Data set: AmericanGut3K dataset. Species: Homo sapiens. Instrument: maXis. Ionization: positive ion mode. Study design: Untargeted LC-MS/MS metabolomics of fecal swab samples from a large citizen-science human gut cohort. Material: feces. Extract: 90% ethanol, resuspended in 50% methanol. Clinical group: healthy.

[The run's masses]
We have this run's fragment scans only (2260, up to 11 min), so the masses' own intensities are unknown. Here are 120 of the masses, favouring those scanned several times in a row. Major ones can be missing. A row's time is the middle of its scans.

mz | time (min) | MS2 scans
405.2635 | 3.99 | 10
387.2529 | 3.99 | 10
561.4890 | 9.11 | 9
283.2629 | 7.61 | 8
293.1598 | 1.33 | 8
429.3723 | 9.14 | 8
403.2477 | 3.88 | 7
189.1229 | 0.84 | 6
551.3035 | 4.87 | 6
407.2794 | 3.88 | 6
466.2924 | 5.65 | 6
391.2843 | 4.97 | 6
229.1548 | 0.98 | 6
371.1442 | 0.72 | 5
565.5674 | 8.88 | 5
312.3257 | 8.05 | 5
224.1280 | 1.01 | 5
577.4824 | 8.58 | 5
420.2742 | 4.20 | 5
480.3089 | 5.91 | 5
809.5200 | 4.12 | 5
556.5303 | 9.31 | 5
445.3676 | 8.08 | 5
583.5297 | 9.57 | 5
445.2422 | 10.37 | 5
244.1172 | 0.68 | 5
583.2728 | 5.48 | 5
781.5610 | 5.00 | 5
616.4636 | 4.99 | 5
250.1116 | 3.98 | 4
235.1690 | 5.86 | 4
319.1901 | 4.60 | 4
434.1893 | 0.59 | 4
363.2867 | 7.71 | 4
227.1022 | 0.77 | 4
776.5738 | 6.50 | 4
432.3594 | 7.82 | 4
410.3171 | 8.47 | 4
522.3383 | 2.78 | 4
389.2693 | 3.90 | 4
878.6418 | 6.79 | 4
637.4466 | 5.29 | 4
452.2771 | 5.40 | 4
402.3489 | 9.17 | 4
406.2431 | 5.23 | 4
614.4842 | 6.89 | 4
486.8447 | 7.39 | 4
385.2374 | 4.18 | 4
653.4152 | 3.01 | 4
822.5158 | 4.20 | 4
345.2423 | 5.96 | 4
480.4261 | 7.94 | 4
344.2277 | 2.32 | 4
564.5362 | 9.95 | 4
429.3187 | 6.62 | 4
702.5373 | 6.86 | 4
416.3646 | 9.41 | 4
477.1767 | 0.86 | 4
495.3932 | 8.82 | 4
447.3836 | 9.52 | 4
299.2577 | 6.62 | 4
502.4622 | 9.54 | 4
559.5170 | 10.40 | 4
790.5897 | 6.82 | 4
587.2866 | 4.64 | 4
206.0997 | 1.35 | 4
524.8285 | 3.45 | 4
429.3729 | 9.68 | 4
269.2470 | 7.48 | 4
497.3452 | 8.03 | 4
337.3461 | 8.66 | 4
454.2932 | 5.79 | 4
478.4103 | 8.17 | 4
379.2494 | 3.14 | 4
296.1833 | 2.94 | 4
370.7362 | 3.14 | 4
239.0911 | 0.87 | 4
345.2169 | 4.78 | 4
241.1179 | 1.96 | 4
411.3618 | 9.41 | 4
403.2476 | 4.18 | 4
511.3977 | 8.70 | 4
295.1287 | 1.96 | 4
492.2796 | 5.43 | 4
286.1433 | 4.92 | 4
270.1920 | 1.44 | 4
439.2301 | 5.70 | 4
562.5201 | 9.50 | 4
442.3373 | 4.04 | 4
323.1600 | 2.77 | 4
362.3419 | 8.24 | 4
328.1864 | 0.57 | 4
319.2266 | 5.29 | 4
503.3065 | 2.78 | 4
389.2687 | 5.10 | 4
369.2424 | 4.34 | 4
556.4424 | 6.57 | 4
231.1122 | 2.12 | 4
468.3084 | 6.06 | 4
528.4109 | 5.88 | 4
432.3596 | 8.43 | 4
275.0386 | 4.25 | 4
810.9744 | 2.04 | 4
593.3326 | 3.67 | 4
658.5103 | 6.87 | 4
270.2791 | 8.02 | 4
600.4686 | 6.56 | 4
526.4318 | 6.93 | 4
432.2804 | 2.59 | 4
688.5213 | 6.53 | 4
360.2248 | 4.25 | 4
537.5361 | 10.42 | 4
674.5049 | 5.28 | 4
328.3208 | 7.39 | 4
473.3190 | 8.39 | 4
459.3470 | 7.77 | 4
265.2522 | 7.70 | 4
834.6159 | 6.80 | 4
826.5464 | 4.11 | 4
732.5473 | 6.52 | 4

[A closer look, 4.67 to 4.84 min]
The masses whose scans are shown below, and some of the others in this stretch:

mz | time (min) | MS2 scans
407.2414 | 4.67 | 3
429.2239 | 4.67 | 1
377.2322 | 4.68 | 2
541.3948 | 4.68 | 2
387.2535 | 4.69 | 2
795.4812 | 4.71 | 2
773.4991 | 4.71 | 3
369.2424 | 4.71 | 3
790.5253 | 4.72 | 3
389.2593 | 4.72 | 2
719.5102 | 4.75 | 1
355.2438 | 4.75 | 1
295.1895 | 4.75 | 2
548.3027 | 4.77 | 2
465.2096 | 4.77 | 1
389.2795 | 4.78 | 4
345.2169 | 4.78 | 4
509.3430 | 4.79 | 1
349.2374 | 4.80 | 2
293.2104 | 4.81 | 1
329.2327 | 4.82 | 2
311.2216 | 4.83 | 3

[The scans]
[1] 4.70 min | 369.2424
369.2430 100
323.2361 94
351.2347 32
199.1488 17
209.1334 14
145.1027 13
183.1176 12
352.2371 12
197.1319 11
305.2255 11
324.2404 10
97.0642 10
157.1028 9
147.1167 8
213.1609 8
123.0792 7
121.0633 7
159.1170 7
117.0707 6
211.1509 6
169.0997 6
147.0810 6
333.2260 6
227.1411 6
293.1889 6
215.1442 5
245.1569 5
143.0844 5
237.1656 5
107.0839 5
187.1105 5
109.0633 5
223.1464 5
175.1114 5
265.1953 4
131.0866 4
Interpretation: Composition C24H33O3+; not identified further. A better scan would help confirm this.
Peaks:
- 97.0642 = C6H9O+
- 143.0844 = C11H11+
- 147.0810 = C10H11O+
- 147.1167 = C11H15+
- 159.1170 = C12H15+
- 175.1114 = C12H15O+
- 187.1105 = C13H15O+
- 197.1319 = C15H17+
- 265.1953 = C20H25+
- 293.1889 = C21H25O+ (loss of C3H8O2)
- 305.2255 = C23H29+ (loss of CH2O2 + H2O)
- 323.2361 = C23H31O+ (loss of CH2O2)
- 369.2430 = C24H33O3+ (precursor)

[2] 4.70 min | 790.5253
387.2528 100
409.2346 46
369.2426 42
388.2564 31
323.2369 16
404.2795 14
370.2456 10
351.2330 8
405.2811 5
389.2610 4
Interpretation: Composition C48H72NO8+; not identified further. Another ion of the same compound would help confirm this.
Peaks:
- 323.2369 = C23H31O+
- 369.2426 = C24H33O3+
- 387.2528 = C24H35O4+
- 404.2795 = C24H38NO4+
- 409.2346 = C26H33O4+

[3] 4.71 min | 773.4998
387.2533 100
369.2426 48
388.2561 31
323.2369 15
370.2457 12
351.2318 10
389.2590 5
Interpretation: Composition C48H69O8+; not identified further. Likely class: Steroids and steroid derivatives.
Peaks:
- 323.2369 = C23H31O+
- 351.2318 = C24H31O2+
- 369.2426 = C24H33O3+
- 387.2533 = C24H35O4+

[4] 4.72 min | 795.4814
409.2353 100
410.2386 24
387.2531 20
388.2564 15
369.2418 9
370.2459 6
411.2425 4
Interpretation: Best ion formula, uncertain: C48H68NaO8+. Likely class: Steroids and steroid derivatives.
Peaks:
- 369.2418 = C24H33O3+
- 387.2531 = C24H35O4+
- 388.2564 = C22H37NaO4+•

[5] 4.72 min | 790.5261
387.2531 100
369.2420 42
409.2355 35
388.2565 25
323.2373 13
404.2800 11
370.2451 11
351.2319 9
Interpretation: Best ion formula, uncertain: C48H72NO8+. Another ion of the same compound would help confirm this.
Peaks:
- 323.2373 = C23H31O+
- 351.2319 = C24H31O2+
- 369.2420 = C24H33O3+
- 387.2531 = C24H35O4+
- 404.2800 = C24H38NO4+
- 409.2355 = C26H33O4+

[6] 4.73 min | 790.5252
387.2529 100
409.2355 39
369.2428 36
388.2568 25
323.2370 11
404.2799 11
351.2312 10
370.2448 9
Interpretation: Composition C48H72NO8+; not identified further. Another ion of the same compound would help confirm this.
Peaks:
- 323.2370 = C23H31O+
- 351.2312 = C24H31O2+
- 369.2428 = C24H33O3+
- 387.2529 = C24H35O4+
- 404.2799 = C24H38NO4+
- 409.2355 = C26H33O4+

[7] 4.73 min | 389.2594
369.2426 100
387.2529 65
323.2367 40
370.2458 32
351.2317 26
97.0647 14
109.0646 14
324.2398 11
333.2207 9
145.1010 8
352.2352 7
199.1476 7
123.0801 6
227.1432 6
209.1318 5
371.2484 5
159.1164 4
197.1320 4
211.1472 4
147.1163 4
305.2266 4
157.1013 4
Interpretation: By mass alone: 145.1010 C11H13+, 123.0801 C8H11O+, 109.0646 C7H9O+, 97.0647 C6H9O+.

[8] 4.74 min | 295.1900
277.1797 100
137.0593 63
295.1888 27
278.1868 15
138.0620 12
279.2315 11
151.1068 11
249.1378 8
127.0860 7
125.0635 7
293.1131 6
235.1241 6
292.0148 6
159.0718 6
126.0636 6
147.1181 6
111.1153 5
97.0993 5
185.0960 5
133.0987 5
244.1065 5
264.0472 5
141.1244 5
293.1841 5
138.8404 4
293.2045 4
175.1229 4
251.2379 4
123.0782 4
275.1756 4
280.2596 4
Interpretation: Likely formula C17H26O4 ([M+H]+, ion C17H27O4+).
Peaks:
- 137.0593 = C8H9O2+
- 277.1797 = C17H25O3+ (loss of H2O)
- 278.1868 = C17H26O3+•
Chance of each structure for C17H26O4 [M+H]+:
- 10-(4-hydroxy-3-methoxyphenyl)decanoic acid, COc1cc(CCCCCCCCCC(=O)O)ccc1O (0.15)
- 5-hydroxy-1-(4-hydroxy-3-methoxyphenyl)decan-2-one, CCCCCC(O)CCC(=O)Cc1ccc(O)c(OC)c1 (0.05)
- something else (0.80)

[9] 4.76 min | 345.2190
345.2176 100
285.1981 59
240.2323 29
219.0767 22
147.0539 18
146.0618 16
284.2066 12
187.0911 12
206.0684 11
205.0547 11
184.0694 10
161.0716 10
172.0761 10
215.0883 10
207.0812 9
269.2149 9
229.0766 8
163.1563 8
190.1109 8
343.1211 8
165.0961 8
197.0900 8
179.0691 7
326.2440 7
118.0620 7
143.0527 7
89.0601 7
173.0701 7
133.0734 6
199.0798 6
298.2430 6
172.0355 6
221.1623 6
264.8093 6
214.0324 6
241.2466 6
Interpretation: Best ion formula, uncertain: C20H29N2O3+. A better scan would help confirm this.

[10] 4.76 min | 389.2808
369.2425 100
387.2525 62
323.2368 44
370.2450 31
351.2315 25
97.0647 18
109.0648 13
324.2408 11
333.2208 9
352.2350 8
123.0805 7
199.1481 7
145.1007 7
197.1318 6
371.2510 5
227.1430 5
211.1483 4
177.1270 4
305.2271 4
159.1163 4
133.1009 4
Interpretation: By mass alone: 145.1007 C11H13+, 123.0805 C8H11O+, 109.0648 C7H9O+, 97.0647 C6H9O+.

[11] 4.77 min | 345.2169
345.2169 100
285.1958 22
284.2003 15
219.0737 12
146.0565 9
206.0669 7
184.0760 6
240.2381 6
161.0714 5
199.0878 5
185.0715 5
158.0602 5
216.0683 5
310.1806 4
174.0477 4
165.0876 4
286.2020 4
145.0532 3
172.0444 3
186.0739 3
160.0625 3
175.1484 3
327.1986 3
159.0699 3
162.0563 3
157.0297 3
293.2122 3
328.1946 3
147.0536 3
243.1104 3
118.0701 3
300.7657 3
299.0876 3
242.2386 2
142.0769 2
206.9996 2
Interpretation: Best ion formula, uncertain: C20H29N2O3+.

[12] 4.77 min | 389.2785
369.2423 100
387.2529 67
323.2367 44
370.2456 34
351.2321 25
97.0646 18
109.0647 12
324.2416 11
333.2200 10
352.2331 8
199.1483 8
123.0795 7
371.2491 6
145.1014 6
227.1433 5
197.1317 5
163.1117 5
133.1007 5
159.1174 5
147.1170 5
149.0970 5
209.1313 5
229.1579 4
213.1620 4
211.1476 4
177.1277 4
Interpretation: By mass alone: 163.1117 C11H15O+, 145.1014 C11H13+, 133.1007 C10H13+, 109.0647 C7H9O+, 97.0646 C6H9O+.

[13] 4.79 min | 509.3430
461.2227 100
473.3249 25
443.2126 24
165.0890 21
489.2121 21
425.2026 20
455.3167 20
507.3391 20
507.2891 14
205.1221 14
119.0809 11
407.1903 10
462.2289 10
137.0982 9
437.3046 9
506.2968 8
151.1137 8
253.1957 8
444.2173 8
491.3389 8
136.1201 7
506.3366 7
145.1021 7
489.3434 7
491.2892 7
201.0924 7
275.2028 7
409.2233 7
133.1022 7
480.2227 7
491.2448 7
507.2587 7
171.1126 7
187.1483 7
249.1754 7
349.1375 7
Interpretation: By mass alone: 171.1126 C8H15N2O2+, 119.0809 C4H11N2O2+.

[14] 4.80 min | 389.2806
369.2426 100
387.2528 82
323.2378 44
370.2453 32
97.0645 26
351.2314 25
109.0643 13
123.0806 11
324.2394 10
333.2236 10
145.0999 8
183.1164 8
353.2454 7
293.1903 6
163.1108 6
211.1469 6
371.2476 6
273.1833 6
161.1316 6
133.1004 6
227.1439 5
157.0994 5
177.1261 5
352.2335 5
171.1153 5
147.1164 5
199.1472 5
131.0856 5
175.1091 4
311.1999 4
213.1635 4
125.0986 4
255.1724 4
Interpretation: By mass alone: 161.1316 C12H17+, 133.1004 C10H13+, 123.0806 C8H11O+, 97.0645 C6H9O+.

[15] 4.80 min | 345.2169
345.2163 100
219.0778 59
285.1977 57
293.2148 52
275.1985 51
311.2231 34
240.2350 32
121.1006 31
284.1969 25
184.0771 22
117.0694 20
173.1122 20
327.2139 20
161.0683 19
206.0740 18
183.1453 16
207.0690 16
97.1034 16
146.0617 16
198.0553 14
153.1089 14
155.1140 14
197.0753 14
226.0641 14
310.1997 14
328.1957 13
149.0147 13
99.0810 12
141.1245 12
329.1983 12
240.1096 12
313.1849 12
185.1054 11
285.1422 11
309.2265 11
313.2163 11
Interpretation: By mass alone: 121.1006 C9H13+, 117.0694 C9H9+, 99.0810 C6H11O+.

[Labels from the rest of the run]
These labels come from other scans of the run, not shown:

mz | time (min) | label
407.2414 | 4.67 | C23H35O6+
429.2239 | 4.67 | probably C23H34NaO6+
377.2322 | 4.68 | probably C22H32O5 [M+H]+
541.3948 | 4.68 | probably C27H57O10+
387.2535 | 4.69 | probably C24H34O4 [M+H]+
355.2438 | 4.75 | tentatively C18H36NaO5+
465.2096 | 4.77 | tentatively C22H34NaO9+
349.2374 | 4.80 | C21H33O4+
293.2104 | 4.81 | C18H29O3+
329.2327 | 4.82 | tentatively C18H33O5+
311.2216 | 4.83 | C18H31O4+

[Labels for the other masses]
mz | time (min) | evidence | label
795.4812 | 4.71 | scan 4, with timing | probably [2M+Na]+ of the molecule that gives 387.2535 (C24H34O4)
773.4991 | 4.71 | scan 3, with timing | probably [2M+H]+ of the molecule that gives 387.2535 (C24H34O4)
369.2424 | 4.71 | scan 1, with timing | probably [M+H-H2O]+ of the molecule that gives 387.2535 (C24H34O4)
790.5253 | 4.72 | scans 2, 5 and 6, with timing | probably [2M+NH4]+ of the molecule that gives 387.2535 (C24H34O4)
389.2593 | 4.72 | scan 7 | not assigned
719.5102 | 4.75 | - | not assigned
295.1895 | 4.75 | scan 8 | probably C17H26O4 [M+H]+
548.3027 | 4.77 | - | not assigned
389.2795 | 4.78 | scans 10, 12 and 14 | not assigned
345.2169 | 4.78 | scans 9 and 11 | tentatively C20H29N2O3+
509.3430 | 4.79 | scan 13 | not assigned

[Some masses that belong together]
- At 4.69 min, 5 masses probably come from one molecule, C24H34O4: 387.2535 [M+H]+, 369.2424 [M+H-H2O]+, 773.4991 [2M+H]+, 795.4812 [2M+Na]+ and 790.5253 [2M+NH4]+.